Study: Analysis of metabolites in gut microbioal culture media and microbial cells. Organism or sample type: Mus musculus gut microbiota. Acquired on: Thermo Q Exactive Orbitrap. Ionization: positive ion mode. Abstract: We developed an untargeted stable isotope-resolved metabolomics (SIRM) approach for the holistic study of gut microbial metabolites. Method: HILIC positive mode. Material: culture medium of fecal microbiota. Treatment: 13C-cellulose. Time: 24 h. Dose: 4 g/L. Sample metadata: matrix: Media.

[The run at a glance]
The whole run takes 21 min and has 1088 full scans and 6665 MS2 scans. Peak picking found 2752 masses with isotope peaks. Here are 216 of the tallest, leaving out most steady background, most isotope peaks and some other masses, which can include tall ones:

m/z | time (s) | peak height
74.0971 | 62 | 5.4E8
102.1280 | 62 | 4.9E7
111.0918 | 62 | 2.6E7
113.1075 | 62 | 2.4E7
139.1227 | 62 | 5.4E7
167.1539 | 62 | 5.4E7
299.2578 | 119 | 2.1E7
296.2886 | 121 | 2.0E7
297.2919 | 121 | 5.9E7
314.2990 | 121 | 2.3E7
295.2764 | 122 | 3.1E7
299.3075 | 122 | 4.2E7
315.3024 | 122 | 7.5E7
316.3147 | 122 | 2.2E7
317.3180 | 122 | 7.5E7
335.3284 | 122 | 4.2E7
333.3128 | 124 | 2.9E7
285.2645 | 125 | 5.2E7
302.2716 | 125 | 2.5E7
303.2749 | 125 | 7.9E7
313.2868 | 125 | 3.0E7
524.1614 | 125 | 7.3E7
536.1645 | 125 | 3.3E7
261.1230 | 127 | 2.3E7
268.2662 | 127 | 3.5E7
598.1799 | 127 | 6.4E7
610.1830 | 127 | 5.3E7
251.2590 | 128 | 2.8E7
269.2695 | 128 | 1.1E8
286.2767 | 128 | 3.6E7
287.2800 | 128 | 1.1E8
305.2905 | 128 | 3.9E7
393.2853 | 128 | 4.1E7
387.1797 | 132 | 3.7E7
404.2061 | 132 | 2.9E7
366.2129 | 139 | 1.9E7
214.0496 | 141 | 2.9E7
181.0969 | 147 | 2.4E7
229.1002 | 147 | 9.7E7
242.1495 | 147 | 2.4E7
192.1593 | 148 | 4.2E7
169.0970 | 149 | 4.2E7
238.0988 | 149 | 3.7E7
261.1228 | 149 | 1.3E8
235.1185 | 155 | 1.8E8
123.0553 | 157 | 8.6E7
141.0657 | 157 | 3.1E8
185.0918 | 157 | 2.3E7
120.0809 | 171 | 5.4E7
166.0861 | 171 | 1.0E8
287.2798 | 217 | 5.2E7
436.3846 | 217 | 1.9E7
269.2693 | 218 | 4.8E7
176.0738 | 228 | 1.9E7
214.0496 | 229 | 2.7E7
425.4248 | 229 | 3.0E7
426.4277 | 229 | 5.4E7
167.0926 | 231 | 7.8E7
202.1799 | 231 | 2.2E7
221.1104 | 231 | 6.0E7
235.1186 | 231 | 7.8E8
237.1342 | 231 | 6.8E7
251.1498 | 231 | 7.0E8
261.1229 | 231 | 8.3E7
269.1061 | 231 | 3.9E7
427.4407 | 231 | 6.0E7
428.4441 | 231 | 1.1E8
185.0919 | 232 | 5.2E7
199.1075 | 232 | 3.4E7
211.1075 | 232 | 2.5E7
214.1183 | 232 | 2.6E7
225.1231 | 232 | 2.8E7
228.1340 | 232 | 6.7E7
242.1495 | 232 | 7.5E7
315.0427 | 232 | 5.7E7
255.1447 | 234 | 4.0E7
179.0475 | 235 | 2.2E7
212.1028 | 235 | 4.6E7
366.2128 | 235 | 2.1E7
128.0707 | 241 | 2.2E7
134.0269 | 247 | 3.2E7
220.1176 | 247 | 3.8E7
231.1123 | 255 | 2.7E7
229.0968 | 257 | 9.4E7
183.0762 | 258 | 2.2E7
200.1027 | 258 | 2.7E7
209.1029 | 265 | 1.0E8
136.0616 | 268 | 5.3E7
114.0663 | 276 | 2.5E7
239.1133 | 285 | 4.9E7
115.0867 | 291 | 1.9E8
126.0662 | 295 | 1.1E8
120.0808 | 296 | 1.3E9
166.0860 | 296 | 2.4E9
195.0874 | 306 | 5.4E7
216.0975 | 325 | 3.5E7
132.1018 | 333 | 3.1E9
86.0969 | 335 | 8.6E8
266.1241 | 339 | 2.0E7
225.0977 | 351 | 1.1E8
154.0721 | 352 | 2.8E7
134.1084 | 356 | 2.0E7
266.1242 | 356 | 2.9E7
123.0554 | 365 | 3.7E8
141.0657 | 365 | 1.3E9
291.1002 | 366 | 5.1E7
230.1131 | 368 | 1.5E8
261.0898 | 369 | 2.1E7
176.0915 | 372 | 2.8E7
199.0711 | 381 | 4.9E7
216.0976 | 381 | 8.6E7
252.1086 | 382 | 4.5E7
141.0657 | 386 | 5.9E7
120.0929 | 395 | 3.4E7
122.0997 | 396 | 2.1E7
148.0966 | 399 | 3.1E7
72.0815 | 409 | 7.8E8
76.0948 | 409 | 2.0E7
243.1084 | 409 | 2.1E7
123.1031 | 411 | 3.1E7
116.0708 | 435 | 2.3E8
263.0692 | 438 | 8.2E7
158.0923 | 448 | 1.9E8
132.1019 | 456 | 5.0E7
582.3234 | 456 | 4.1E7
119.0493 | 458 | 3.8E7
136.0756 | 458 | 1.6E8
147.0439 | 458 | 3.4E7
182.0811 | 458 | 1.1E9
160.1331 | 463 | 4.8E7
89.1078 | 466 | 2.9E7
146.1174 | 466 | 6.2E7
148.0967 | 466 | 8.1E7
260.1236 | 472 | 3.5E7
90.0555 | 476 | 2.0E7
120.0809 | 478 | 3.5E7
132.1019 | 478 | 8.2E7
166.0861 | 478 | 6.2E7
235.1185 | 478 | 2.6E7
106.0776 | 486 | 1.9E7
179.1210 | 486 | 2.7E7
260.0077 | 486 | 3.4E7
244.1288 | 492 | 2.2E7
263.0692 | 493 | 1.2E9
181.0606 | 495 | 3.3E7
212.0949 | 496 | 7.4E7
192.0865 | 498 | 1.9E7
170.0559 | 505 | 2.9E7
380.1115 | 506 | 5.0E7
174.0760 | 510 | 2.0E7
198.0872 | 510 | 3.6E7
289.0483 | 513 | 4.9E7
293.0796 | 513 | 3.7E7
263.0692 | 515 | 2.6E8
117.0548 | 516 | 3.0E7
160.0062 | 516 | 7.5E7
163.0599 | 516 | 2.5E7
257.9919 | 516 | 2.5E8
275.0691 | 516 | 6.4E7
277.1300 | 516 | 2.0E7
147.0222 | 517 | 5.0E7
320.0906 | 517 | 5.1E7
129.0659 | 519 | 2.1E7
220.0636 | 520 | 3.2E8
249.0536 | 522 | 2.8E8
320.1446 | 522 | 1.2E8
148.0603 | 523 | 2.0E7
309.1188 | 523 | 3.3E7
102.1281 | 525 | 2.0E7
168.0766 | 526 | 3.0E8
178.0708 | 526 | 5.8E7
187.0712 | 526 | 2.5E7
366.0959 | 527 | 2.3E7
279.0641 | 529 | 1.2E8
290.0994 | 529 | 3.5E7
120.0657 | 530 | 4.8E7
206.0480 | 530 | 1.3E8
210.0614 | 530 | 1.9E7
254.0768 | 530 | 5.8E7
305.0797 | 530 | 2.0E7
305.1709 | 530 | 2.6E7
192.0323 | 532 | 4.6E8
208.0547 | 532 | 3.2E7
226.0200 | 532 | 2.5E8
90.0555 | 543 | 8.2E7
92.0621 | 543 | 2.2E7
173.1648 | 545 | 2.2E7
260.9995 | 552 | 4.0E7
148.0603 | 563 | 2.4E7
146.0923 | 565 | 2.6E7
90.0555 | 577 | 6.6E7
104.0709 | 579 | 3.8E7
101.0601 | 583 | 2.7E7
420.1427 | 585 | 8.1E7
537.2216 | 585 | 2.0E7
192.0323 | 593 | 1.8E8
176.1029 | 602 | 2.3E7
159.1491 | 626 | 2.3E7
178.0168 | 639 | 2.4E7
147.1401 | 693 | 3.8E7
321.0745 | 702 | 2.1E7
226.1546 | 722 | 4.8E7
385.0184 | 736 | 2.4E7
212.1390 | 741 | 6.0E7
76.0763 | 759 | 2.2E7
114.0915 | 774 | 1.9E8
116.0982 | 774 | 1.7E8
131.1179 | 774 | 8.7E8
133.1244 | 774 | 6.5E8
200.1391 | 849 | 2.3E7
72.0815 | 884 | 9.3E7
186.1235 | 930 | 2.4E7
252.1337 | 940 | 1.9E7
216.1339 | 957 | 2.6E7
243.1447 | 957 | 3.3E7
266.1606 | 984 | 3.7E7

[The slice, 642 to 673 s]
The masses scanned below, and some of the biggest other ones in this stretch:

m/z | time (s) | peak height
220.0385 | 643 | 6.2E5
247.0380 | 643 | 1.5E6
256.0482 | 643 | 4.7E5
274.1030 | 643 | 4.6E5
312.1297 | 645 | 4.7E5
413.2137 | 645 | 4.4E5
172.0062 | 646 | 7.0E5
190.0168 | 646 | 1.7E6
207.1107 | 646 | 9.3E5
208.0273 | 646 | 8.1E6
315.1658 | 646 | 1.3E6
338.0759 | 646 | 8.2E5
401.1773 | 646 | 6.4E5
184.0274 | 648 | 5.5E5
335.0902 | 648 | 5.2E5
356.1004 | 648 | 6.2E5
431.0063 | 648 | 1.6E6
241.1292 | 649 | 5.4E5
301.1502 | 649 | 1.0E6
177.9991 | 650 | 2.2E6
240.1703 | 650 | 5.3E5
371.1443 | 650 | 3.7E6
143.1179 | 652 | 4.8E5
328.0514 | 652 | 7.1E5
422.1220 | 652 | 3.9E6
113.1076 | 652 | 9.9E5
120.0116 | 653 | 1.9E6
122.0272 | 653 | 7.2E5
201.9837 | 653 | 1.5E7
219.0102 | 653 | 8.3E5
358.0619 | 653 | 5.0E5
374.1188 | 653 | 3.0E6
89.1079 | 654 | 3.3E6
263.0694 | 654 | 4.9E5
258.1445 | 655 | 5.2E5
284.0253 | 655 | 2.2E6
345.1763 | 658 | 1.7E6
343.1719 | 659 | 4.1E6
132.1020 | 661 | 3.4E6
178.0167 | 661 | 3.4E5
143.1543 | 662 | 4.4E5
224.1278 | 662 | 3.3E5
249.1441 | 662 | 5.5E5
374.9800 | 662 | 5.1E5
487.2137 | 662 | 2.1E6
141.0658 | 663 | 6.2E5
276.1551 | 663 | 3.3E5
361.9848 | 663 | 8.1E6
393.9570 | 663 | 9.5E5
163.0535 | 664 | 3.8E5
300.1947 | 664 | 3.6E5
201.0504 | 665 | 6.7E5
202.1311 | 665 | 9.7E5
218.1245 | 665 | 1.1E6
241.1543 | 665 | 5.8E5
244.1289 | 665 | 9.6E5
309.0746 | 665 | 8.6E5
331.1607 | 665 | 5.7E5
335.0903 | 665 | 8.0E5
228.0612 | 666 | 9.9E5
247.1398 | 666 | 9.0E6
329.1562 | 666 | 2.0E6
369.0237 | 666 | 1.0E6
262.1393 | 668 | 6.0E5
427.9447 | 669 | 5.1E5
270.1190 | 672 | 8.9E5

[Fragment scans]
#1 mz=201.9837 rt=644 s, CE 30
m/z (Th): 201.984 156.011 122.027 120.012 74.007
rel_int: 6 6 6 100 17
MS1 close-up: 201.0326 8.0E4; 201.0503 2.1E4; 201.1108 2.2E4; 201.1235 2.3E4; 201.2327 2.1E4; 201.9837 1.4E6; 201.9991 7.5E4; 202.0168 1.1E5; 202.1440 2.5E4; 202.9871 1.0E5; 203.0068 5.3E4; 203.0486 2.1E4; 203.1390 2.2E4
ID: Cysteine-S-sulfate, C3H7NO5S2, [M+H]+, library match (level 2). SMILES NC(CSS(=O)(=O)O)C(=O)O.
Peak assignments: 201.984: precursor; 122.027: C3H8NO2S+ (loss of SO3); 120.012: C3H6NO2S+ (loss of H2O3S); 74.007: C2H4NS+ (loss of CH4O5S)

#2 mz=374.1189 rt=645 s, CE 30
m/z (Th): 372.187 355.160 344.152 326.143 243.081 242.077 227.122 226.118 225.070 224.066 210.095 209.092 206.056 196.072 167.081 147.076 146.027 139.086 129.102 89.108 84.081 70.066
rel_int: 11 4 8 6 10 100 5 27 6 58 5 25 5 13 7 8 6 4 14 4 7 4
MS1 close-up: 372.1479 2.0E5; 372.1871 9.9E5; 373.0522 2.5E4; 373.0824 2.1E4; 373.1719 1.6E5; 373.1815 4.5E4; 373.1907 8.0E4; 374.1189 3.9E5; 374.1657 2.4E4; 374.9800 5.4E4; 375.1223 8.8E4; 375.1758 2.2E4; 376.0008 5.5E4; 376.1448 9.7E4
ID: C14H20N3O9+; most likely C14H19N3O9 as [M+H]+. No structure assigned.
Peak assignments: 242.077: C9H12N3O5+ (loss of C5H8O4); 226.118: C10H16N3O3+ (loss of C4H4O6); 224.066: C9H10N3O4+ (loss of C5H10O5); 209.092: C10H13N2O3+ (loss of C4H7NO6); 206.056: C9H8N3O3+ (loss of C5H12O6); 196.072: C8H10N3O3+ (loss of C6H10O6); 167.081: C8H11N2O2+; 147.076: C5H11N2O3+; 139.086: C7H11N2O+; 129.102: C6H13N2O+; 89.108: C4H13N2+; 84.081: C5H10N+; 70.066: C4H8N+

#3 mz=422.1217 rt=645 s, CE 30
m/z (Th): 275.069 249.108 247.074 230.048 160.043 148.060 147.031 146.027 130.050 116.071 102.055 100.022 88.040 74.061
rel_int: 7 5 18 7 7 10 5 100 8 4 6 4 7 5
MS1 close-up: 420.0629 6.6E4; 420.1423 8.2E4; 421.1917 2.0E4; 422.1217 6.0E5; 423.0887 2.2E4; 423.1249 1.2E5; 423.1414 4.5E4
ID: Fragments with one fitting formula: 130.050 C5H8NO3+, 102.055 C4H8NO2+, 88.040 C3H6NO2+. Tentative formulas, best first: C15H24N3O9S+, score 0.24. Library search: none.

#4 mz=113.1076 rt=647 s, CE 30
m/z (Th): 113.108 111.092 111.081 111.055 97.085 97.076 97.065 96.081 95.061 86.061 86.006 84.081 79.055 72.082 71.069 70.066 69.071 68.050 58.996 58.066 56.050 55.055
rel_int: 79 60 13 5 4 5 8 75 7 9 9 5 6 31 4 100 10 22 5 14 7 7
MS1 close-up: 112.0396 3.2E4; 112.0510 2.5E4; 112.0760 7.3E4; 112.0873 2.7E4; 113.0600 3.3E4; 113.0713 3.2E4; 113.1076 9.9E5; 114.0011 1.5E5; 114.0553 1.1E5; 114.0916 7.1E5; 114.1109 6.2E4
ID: Composition C6H13N2+; not identified further.
Peak assignments: 113.108: precursor; 97.076: C5H9N2+ (loss of CH4); 96.081: C6H10N+ (loss of NH3); 84.081: C5H10N+ (loss of CH3N); 72.082: C4H10N+ (loss of C2H3N); 70.066: C4H8N+ (loss of C2H5N); 69.071: C5H9+ (loss of CH4N2); 68.050: C4H6N+ (loss of C2H7N); 58.066: C3H8N+ (loss of C3H5N); 56.050: C3H6N+ (loss of C3H7N); 55.055: C4H7+ (loss of C2H6N2)

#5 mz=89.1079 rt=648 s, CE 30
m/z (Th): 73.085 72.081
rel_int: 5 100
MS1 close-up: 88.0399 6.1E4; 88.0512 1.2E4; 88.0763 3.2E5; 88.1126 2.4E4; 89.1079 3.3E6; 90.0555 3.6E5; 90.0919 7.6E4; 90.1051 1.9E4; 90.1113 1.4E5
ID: C4H13N2+; most likely C4H12N2 as [M+H]+. No structure assigned. Likely class: Organonitrogen compounds.
Peak assignments: 72.081: C4H10N+ (loss of NH3)
Candidates for C4H12N2 [M+H]+, with the chance of each: Putrescine, NCCCCN, p=0.16; 1,1-Dimethylethylenediamine, CN(C)CCN, p=0.05; N-Ethylethylenediamine, CCNCCN, p=0.03; other, p=0.76

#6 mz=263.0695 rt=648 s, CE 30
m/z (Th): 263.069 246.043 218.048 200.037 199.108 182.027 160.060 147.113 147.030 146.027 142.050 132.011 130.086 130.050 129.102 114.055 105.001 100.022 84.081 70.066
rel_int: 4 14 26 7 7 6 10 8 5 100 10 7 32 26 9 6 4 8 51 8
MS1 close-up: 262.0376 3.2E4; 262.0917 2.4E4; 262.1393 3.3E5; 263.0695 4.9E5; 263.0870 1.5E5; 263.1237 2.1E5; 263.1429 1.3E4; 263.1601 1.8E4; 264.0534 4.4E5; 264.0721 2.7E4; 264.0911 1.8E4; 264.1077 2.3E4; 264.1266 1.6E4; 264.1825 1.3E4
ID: Tentative composition C9H15N2O5S+. Likely class: Carboxylic acids and derivatives.
Peak assignments: 263.069: precursor; 246.043: C9H12NO5S+ (loss of NH3); 218.048: C8H12NO4S+ (loss of CH3NO); 200.037: C8H10NO3S+ (loss of CH5NO2); 199.108: C9H15N2O3+ (loss of O2S); 182.027: C8H8NO2S+; 160.060: C6H10NO4+ (loss of C3H5NOS); 147.113: C6H15N2O2+ (loss of C3O3S); 146.027: C5H8NO2S+ (loss of C4H7NO3); 142.050: C6H8NO3+ (loss of C3H7NO2S); 132.011: C4H6NO2S+ (loss of C5H9NO3); 130.086: C6H12NO2+ (loss of C3H3NO3S); 130.050: C5H8NO3+ (loss of C4H7NO2S); 129.102: C6H13N2O+ (loss of C3H2O4S); 114.055: C5H8NO2+ (loss of C4H7NO3S); 105.001: C3H5O2S+ (loss of C6H10N2O3); 100.022: C4H6NS+ (loss of C5H9NO5); 84.081: C5H10N+ (loss of C4H5NO5S); 70.066: C4H8N+ (loss of C5H7NO5S)

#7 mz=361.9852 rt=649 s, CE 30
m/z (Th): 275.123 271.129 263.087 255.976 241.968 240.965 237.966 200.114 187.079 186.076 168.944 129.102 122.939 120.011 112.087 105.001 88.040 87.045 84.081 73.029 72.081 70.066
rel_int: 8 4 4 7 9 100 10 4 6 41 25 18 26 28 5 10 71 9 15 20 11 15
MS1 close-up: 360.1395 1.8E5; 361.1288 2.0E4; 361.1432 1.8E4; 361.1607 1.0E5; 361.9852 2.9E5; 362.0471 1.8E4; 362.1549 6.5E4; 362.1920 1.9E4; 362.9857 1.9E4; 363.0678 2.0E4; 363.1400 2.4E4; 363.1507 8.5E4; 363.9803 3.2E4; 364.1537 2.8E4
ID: Fragments with one fitting formula: 129.102 C6H13N2O+, 88.040 C3H6NO2+, 87.045 C4H7O2+, 84.081 C5H10N+, 73.029 C3H5O2+, 72.081 C4H10N+, 70.066 C4H8N+. Commonly read as 70.066 (proline immonium), though other structures fit. Tentative formulas, best first: C8H14NO9P2S+, score 0.14. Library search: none.

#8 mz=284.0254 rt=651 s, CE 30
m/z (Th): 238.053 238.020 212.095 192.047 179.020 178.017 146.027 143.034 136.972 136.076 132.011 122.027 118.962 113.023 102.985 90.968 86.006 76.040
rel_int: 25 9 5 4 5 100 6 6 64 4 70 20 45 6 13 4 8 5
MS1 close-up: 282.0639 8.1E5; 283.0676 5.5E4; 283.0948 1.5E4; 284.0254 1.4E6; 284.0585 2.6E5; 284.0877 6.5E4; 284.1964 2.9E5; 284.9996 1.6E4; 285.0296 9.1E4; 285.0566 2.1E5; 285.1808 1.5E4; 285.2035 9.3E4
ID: C8H14NO6S2+; most likely C8H13NO6S2 as [M+H]+. No structure assigned.
Peak assignments: 238.020: C7H12NO4S2+ (loss of CH2O2); 178.017: C5H8NO4S+ (loss of C3H6O2S); 146.027: C5H8NO2S+ (loss of C3H6O4S); 143.034: C6H7O4+ (loss of C2H7NO2S2); 136.972: C3H5O2S2+ (loss of C5H9NO4); 136.076: C8H10NO+; 132.011: C4H6NO2S+ (loss of C4H8O4S); 122.027: C3H8NO2S+ (loss of C5H6O4S); 118.962: C3H3OS2+ (loss of C5H11NO5); 113.023: C5H5O3+ (loss of C3H9NO3S2); 102.985: C3H3O2S+ (loss of C5H11NO4S); 90.968: C2H3S2+ (loss of C6H11NO6); 86.006: C3H4NS+ (loss of C5H10O6S); 76.040: C2H6NO2+
Candidates for C8H13NO6S2 [M+H]+, with the chance of each: O=C(O)CCSSCC(NCC(=O)O)C(=O)O (in silico), p=0.16; other, p=0.84

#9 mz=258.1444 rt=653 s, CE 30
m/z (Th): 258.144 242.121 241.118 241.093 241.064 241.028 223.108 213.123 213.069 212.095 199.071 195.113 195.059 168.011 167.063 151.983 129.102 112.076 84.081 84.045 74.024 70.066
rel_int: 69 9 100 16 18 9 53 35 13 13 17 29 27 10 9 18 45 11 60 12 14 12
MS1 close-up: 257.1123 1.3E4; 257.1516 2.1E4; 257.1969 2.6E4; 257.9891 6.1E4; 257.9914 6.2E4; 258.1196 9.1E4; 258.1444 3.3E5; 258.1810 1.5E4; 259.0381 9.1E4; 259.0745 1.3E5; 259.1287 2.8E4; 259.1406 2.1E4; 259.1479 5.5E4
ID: Tentative composition C11H20N3O4+. Another ion of the same compound would help confirm this.
Peak assignments: 258.144: precursor; 241.118: C11H17N2O4+ (loss of NH3); 223.108: C11H15N2O3+ (loss of H2O + NH3); 213.123: C10H17N2O3+ (loss of CH3NO); 199.071: C8H11N2O4+ (loss of C3H9N); 195.113: C10H15N2O2+ (loss of CH5NO2); 129.102: C6H13N2O+ (loss of C5H7NO3); 112.076: C6H10NO+ (loss of C5H10N2O3); 84.081: C5H10N+ (loss of C6H10N2O4); 84.045: C4H6NO+ (loss of C7H14N2O3); 74.024: C2H4NO2+ (loss of C9H16N2O2); 70.066: C4H8N+ (loss of C7H12N2O4)

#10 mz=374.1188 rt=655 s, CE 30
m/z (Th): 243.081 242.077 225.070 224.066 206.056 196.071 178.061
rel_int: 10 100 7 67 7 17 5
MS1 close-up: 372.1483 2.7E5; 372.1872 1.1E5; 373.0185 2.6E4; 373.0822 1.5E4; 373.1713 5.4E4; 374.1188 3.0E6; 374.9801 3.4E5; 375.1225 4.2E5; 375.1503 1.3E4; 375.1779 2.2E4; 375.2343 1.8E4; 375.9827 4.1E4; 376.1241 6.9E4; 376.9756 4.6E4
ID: C14H20N3O9+; most likely C14H19N3O9 as [M+H]+. No structure assigned.
Peak assignments: 242.077: C9H12N3O5+ (loss of C5H8O4); 224.066: C9H10N3O4+ (loss of C5H10O5); 206.056: C9H8N3O3+ (loss of C5H12O6); 196.071: C8H10N3O3+ (loss of C6H10O6); 178.061: C8H8N3O2+ (loss of C6H12O7)
Candidates for C14H19N3O9 [M+H]+, with the chance of each: O=C(O)CCC(Nc1ccn(C2OC(CO)C(O)C2O)c(=O)n1)C(=O)O (in silico), p=0.18; other, p=0.82

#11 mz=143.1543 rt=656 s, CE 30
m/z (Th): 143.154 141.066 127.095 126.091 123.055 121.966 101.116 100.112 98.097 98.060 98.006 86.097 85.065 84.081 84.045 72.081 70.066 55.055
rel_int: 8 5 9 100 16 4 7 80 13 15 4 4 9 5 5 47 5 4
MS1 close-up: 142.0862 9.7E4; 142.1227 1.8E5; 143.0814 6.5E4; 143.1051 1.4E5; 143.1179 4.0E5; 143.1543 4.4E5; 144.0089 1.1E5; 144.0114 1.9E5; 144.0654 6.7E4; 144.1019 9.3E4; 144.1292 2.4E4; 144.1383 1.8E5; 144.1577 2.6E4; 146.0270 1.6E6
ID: C8H19N2+; most likely C8H18N2 as [M+H]+. No structure assigned. The spectrum may be mixed.
Peak assignments: 143.154: precursor; 100.112: C6H14N+ (loss of C2H5N); 98.097: C6H12N+ (loss of C2H7N); 86.097: C5H12N+ (loss of C3H7N); 84.081: C5H10N+ (loss of C3H9N); 72.081: C4H10N+ (loss of C4H9N); 70.066: C4H8N+ (loss of C4H11N); 55.055: C4H7+ (loss of C4H12N2)

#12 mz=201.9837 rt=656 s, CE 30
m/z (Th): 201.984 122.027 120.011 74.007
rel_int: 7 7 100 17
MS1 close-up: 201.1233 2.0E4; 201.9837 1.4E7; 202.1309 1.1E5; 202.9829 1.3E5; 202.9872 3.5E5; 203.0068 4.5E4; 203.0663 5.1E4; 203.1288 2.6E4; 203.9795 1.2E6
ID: Neutral formula C3H7NO5S2 ([M+H]+); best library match Cysteine-S-sulfate, SMILES OS(=O)(=O)SCC(N)C(=O)O.
Peak assignments: 201.984: precursor; 122.027: C3H8NO2S+ (loss of SO3); 120.011: C3H6NO2S+ (loss of H2O3S); 74.007: C2H4NS+ (loss of CH4O5S)

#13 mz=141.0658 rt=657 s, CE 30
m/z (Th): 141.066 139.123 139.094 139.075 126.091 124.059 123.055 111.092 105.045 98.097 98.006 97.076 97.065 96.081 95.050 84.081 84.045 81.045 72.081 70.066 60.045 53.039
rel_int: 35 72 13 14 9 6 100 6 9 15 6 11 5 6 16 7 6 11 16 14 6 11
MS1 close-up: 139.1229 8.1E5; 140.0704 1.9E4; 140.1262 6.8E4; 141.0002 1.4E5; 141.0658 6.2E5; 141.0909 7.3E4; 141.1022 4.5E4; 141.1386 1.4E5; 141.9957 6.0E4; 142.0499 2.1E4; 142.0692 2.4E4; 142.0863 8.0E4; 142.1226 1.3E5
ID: C6H9N2O2+; most likely C6H8N2O2 as [M+H]+. No structure assigned.
Peak assignments: 141.066: precursor; 123.055: C6H7N2O+ (loss of H2O); 105.045: C6H5N2+ (loss of 2 H2O); 97.076: C5H9N2+ (loss of CO2); 84.045: C4H6NO+ (loss of C2H3NO); 81.045: C4H5N2+ (loss of C2H4O2); 70.066: C4H8N+ (loss of C2HNO2); 60.045: C2H6NO+ (loss of C4H3NO); 53.039: C4H5+ (loss of C2H4N2O2)
Candidates for C6H8N2O2 [M+H]+, with the chance of each: imidazole propionate, O=C(O)CCc1c[nH]cn1, p=0.19; other, p=0.81

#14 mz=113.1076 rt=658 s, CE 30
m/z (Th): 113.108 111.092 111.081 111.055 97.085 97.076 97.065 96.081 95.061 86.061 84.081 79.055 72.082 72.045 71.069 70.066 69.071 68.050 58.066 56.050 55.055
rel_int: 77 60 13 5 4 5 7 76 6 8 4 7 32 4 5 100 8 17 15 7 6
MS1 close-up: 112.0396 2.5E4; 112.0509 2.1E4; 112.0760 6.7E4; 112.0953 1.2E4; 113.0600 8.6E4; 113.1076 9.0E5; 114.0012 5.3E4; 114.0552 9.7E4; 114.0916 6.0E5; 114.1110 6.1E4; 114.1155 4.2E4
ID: Composition C6H13N2+; not identified further.
Peak assignments: 113.108: precursor; 97.076: C5H9N2+ (loss of CH4); 96.081: C6H10N+ (loss of NH3); 84.081: C5H10N+ (loss of CH3N); 72.082: C4H10N+ (loss of C2H3N); 70.066: C4H8N+ (loss of C2H5N); 69.071: C5H9+ (loss of CH4N2); 68.050: C4H6N+ (loss of C2H7N); 58.066: C3H8N+ (loss of C3H5N); 56.050: C3H6N+ (loss of C3H7N); 55.055: C4H7+ (loss of C2H6N2)

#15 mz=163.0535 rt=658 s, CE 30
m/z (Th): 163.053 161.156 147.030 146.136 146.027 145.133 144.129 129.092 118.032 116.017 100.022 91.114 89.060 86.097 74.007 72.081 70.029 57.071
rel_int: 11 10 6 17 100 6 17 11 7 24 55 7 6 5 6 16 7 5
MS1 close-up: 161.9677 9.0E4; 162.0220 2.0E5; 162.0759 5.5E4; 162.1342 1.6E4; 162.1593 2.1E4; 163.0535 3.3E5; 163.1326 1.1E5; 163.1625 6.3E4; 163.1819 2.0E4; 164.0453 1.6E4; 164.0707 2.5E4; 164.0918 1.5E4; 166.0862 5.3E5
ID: Composition C5H11N2O2S+; not identified further. Likely class: Carboxylic acids and derivatives.
Peak assignments: 163.053: precursor; 146.027: C5H8NO2S+ (loss of NH3); 118.032: C4H8NOS+ (loss of CH3NO); 116.017: C4H6NOS+ (loss of CH5NO); 100.022: C4H6NS+ (loss of CH5NO2); 89.060: C4H9O2+ (loss of CH2N2S); 74.007: C2H4NS+ (loss of C3H7NO2); 72.081: C4H10N+ (loss of CHNO2S); 70.029: C3H4NO+ (loss of C2H7NOS); 57.071: C4H9+ (loss of CH2N2O2S)
Candidates for C5H10N2O2S [M+H]+, with the chance of each: 2-amino-3-(2-iminoethylsulfanyl)propanoic acid, N=CCSCC(N)C(=O)O, p=0.18; NCC1NC(C(=O)O)CS1 (in silico), p=0.12; other, p=0.70

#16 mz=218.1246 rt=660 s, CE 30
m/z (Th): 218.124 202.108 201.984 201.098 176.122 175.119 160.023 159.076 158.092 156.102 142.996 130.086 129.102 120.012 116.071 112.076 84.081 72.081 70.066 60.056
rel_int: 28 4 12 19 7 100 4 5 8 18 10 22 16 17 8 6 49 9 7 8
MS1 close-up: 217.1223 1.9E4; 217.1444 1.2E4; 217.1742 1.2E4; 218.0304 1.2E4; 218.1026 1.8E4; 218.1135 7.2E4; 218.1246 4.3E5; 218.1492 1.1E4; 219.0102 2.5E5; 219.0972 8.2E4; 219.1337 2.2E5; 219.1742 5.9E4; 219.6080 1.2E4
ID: C7H16N5O3+; most likely C7H15N5O3 as [M+H]+. No structure assigned.
Peak assignments: 218.124: precursor; 201.098: C7H13N4O3+ (loss of NH3); 175.119: C6H15N4O2+ (loss of HNCO); 159.076: C6H11N2O3+ (loss of CH5N3); 158.092: C6H12N3O2+ (loss of CH4N2O); 129.102: C6H13N2O+ (loss of CH3N3O2); 116.071: C5H10NO2+ (loss of C2H6N4O); 84.081: C5H10N+ (loss of C2H6N4O3); 72.081: C4H10N+ (loss of C3H6N4O3); 70.066: C4H8N+ (loss of C3H8N4O3)

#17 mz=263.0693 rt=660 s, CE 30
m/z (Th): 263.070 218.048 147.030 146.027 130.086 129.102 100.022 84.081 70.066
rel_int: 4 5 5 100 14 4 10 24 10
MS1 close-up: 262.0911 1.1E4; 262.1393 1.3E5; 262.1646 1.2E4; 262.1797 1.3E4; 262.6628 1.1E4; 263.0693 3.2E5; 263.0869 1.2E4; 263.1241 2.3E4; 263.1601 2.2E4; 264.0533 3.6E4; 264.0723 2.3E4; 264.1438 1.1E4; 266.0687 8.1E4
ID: Tentative composition C9H15N2O5S+. Likely class: Carboxylic acids and derivatives.
Peak assignments: 263.070: precursor; 218.048: C8H12NO4S+ (loss of CH3NO); 146.027: C5H8NO2S+ (loss of C4H7NO3); 130.086: C6H12NO2+ (loss of C3H3NO3S); 129.102: C6H13N2O+ (loss of C3H2O4S); 100.022: C4H6NS+ (loss of C5H9NO5); 84.081: C5H10N+ (loss of C4H5NO5S); 70.066: C4H8N+ (loss of C5H7NO5S)

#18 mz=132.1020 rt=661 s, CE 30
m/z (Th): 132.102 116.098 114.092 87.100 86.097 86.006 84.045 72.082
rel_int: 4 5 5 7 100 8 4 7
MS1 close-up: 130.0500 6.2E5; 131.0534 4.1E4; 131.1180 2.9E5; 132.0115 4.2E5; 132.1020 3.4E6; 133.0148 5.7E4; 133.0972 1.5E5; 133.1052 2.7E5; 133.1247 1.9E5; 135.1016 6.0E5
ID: Composition C6H14NO2+; not identified further. Likely class: Carboxylic acids and derivatives. Possibly formed in the source.
Peak assignments: 132.102: precursor; 114.092: C6H12NO+ (loss of H2O); 86.097: C5H12N+ (loss of CH2O2); 84.045: C4H6NO+; 72.082: C4H10N+ (loss of C2H4O2)

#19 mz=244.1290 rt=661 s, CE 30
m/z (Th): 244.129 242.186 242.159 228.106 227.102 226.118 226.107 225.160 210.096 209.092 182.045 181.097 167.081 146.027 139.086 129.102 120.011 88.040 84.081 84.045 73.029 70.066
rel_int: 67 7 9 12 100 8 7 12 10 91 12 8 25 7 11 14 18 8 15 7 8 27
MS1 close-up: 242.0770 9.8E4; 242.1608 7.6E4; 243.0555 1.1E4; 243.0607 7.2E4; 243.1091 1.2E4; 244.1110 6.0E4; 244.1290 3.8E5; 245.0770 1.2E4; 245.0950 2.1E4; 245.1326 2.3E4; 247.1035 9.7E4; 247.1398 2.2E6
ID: Composition C10H18N3O4+; not identified further.
Peak assignments: 244.129: precursor; 227.102: C10H15N2O4+ (loss of NH3); 226.118: C10H16N3O3+ (loss of H2O); 209.092: C10H13N2O3+ (loss of H2O + NH3); 181.097: C9H13N2O2+ (loss of CH5NO2); 167.081: C8H11N2O2+ (loss of C2H7NO2); 139.086: C7H11N2O+ (loss of C3H7NO3); 129.102: C6H13N2O+ (loss of C4H5NO3); 88.040: C3H6NO2+ (loss of C7H12N2O2); 84.081: C5H10N+ (loss of C5H8N2O4); 84.045: C4H6NO+ (loss of C6H12N2O3); 73.029: C3H5O2+ (loss of C7H13N3O2); 70.066: C4H8N+ (loss of C6H10N2O4)

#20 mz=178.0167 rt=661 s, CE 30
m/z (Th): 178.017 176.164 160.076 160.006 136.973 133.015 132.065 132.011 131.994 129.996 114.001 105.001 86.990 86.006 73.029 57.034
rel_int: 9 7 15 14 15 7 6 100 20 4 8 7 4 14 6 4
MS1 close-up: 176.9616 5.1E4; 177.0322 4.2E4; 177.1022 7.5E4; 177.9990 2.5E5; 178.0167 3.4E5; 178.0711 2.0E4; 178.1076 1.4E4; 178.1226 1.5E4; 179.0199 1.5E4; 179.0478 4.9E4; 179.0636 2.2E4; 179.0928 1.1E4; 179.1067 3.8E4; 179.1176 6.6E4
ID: C5H8NO4S+; most likely C5H7NO4S as [M+H]+. No structure assigned. Likely class: Carboxylic acids and derivatives.
Peak assignments: 178.017: precursor; 160.006: C5H6NO3S+ (loss of H2O); 132.011: C4H6NO2S+ (loss of CH2O2); 129.996: C4H4NO2S+ (loss of CH4O2); 114.001: C4H4NOS+ (loss of CH2O2 + H2O); 105.001: C3H5O2S+ (loss of C2H3NO2); 86.990: C3H3OS+ (loss of C2H5NO3); 86.006: C3H4NS+ (loss of C2H4O4); 73.029: C3H5O2+ (loss of C2H3NO2S); 57.034: C3H5O+ (loss of C2H3NO3S)
Candidates for C5H7NO4S [M+H]+, with the chance of each: Tidiacic, O=C(O)C1CSC(C(=O)O)N1, p=0.38; other, p=0.62

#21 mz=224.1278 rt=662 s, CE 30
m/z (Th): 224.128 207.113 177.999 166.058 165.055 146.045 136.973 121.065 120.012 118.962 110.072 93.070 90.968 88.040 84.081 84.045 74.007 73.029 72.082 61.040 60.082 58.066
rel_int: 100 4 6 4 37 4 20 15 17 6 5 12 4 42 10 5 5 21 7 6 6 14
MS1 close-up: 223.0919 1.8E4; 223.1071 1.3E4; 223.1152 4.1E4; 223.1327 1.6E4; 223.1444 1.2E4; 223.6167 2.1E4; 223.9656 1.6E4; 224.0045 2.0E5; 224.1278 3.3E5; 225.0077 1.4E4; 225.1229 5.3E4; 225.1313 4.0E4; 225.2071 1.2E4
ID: Composition C12H18NO3+; not identified further.
Peak assignments: 224.128: precursor; 165.055: C9H9O3+ (loss of C3H9N); 121.065: C8H9O+ (loss of C4H9NO2); 93.070: C7H9+ (loss of C5H9NO3); 88.040: C3H6NO2+ (loss of C9H12O); 84.081: C5H10N+ (loss of C7H8O3); 84.045: C4H6NO+ (loss of C8H12O2); 73.029: C3H5O2+ (loss of C9H13NO); 72.082: C4H10N+ (loss of C8H8O3); 60.082: C3H10N+ (loss of C9H8O3); 58.066: C3H8N+ (loss of C9H10O3)

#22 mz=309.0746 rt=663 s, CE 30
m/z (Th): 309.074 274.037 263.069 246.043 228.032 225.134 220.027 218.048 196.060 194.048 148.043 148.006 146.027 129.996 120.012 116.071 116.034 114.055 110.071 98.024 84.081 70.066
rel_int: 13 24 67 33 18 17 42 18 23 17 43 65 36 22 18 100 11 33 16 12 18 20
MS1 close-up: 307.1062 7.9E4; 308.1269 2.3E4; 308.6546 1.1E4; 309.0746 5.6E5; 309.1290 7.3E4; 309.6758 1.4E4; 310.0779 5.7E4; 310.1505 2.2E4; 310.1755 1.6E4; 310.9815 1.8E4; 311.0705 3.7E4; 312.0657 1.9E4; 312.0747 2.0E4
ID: C10H17N2O7S+; most likely C10H16N2O7S as [M+H]+. No structure assigned. Likely class: Carboxylic acids and derivatives.
Peak assignments: 309.074: precursor; 274.037: C10H12NO6S+ (loss of H2O + NH3); 263.069: C9H15N2O5S+ (loss of CH2O2); 246.043: C9H12NO5S+ (loss of CH5NO2); 228.032: C9H10NO4S+; 220.027: C7H10NO5S+ (loss of C3H7NO2); 218.048: C8H12NO4S+ (loss of C2H5NO3); 196.060: C9H10NO4+; 194.048: C6H12NO4S+ (loss of C4H5NO3); 148.043: C5H10NO2S+ (loss of C5H7NO5); 148.006: C4H6NO3S+ (loss of C6H11NO4); 146.027: C5H8NO2S+ (loss of C5H9NO5); 129.996: C4H4NO2S+ (loss of C6H13NO5); 120.012: C3H6NO2S+ (loss of C7H11NO5); 116.071: C5H10NO2+ (loss of C5H7NO5S); 116.034: C4H6NO3+ (loss of C6H11NO4S); 114.055: C5H8NO2+ (loss of C5H9NO5S); 98.024: C4H4NO2+; 84.081: C5H10N+; 70.066: C4H8N+

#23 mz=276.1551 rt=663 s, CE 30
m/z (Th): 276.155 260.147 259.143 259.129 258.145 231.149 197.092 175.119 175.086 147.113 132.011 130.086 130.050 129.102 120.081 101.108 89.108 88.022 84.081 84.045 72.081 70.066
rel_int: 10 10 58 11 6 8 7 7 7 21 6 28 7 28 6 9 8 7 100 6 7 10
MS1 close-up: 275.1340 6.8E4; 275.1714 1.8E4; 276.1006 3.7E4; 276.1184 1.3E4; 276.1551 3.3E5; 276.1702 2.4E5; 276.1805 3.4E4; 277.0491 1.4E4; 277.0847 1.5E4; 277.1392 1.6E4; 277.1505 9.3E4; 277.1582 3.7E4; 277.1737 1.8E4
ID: C11H22N3O5+; most likely C11H21N3O5 as [M+H]+. No structure assigned. Likely class: Carboxylic acids and derivatives.
Peak assignments: 276.155: precursor; 259.129: C11H19N2O5+ (loss of NH3); 258.145: C11H20N3O4+ (loss of H2O); 197.092: C9H13N2O3+; 175.086: C10H11N2O+; 147.113: C6H15N2O2+ (loss of C5H7NO3); 130.086: C6H12NO2+ (loss of C5H10N2O3); 130.050: C5H8NO3+ (loss of C6H14N2O2); 129.102: C6H13N2O+ (loss of C5H9NO4); 120.081: C8H10N+; 101.108: C5H13N2+ (loss of C6H9NO5); 89.108: C4H13N2+ (loss of C7H9NO5); 84.081: C5H10N+ (loss of C6H12N2O5); 84.045: C4H6NO+ (loss of C7H16N2O4); 72.081: C4H10N+; 70.066: C4H8N+
Candidates for C11H21N3O5 [M+H]+, with the chance of each: gamma-Glutamyllysine, NCCCCC(NC(=O)CCC(N)C(=O)O)C(=O)O, p=0.18; lysylglutamic acid, NCCCCC(N)C(=O)NC(CCC(=O)O)C(=O)O, p=0.10; other, p=0.72

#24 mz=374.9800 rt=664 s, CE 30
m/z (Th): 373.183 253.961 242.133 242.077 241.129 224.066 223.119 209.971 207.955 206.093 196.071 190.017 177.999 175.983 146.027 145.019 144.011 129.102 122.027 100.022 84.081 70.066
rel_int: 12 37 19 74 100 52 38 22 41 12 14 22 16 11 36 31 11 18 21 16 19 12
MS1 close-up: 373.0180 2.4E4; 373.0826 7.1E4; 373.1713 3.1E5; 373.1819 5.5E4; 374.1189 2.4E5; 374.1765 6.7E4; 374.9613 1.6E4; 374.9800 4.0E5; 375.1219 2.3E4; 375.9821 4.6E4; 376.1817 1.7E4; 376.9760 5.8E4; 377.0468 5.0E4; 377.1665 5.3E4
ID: Fragments with one fitting formula: 129.102 C6H13N2O+, 84.081 C5H10N+, 70.066 C4H8N+. Commonly read as 84.081 (lysine or pipecolate immonium), though other structures fit. No formula scored well. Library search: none.

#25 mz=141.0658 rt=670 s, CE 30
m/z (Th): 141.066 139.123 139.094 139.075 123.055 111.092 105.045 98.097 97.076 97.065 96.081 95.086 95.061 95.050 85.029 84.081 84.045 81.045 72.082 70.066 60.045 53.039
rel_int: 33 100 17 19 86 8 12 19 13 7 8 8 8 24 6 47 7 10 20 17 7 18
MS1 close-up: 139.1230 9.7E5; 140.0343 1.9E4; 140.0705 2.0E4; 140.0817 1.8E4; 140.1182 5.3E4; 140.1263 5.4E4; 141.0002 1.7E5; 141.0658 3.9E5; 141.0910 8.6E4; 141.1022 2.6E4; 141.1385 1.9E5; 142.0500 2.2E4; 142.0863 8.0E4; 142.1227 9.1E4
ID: C6H9N2O2+; most likely C6H8N2O2 as [M+H]+. No structure assigned. The spectrum may be mixed.

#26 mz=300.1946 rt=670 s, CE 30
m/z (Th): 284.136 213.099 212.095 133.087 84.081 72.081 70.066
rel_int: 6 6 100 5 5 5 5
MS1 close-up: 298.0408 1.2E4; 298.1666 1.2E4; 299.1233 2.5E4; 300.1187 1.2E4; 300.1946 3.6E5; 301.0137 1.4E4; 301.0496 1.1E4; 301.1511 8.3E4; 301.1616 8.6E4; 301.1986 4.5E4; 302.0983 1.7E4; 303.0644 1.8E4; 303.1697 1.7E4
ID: Fragments with one fitting formula: 84.081 C5H10N+, 70.066 C4H8N+. No formula scored well. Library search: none.

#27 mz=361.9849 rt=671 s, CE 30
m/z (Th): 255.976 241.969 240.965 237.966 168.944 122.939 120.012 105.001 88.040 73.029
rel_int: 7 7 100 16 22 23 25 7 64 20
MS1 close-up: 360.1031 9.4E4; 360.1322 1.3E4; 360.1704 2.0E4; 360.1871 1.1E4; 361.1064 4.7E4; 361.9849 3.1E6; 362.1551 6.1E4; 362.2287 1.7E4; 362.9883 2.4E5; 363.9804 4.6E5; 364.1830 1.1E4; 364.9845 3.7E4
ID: Fragments with one fitting formula: 88.040 C3H6NO2+, 73.029 C3H5O2+. No formula scored well. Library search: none.

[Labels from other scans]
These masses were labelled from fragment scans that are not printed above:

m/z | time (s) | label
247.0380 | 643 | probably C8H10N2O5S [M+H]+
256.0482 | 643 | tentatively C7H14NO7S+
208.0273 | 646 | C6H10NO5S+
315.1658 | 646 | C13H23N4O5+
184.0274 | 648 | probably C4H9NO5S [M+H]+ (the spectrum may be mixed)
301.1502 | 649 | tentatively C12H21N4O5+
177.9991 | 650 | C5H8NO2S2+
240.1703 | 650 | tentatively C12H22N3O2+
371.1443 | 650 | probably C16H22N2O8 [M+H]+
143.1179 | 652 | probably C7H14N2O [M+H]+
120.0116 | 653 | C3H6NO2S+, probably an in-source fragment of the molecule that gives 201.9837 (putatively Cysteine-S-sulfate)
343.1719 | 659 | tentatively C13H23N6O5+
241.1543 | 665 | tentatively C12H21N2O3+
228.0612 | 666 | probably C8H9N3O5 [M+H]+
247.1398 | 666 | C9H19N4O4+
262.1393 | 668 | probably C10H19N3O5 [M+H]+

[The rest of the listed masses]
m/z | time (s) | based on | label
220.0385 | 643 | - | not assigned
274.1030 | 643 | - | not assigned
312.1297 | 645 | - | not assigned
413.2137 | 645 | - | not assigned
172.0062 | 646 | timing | probably [M+H-2H2O]+ of the molecule that gives 208.0273 (C6H9NO5S)
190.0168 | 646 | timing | probably [M+H-H2O]+ of the molecule that gives 208.0273 (C6H9NO5S)
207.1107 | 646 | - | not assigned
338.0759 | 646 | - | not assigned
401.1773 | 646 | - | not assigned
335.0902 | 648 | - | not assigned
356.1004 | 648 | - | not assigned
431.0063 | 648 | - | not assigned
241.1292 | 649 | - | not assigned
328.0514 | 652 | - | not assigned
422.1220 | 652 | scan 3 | not assigned
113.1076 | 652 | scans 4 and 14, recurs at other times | C6H13N2+ (perhaps background, or a peak's tail)
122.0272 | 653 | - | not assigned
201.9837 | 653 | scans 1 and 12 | putatively Cysteine-S-sulfate, C3H7NO5S2 [M+H]+
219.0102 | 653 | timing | probably [M+NH4]+ of the molecule that gives 201.9837 (putatively Cysteine-S-sulfate)
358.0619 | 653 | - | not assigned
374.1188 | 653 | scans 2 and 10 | probably C14H19N3O9 [M+H]+
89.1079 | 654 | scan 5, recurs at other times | probably C4H12N2 [M+H]+ (perhaps background, or a peak's tail)
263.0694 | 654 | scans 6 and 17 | tentatively C9H15N2O5S+
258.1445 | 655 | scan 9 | tentatively C11H20N3O4+
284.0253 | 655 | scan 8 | probably C8H13NO6S2 [M+H]+
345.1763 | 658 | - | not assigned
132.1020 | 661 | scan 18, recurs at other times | C6H14NO2+ (perhaps background, or a peak's tail)
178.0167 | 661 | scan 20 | probably C5H7NO4S [M+H]+
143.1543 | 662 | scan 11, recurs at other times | probably C8H18N2 [M+H]+ (the spectrum may be mixed) (perhaps background, or a peak's tail)
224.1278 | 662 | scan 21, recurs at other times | C12H18NO3+ (perhaps background, or a peak's tail)
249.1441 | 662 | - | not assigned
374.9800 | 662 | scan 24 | not assigned
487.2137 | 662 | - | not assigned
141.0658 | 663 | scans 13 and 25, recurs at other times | probably C6H8N2O2 [M+H]+ (perhaps background, or a peak's tail)
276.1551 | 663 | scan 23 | probably C11H21N3O5 [M+H]+
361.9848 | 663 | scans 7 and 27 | not assigned
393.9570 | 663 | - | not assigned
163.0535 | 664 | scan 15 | C5H11N2O2S+
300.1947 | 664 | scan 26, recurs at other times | not assigned (perhaps background, or a peak's tail)
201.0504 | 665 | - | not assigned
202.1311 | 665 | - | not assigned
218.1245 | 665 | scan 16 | probably C7H15N5O3 [M+H]+
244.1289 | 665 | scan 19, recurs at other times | C10H18N3O4+ (perhaps background, or a peak's tail)
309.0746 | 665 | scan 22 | probably C10H16N2O7S [M+H]+
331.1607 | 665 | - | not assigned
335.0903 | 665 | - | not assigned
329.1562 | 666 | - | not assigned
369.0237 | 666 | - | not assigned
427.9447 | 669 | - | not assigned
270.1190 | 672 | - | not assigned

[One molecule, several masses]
- At 646 s, 3 masses probably come from one molecule, C6H9NO5S: 208.0273 [M+H]+, 190.0168 [M+H-H2O]+ and 172.0062 [M+H-2H2O]+.
- At 653 s, 3 masses probably come from one molecule, putatively Cysteine-S-sulfate (C3H7NO5S2): 201.9837 [M+H]+, 219.0102 [M+NH4]+ and 120.0116 fragment.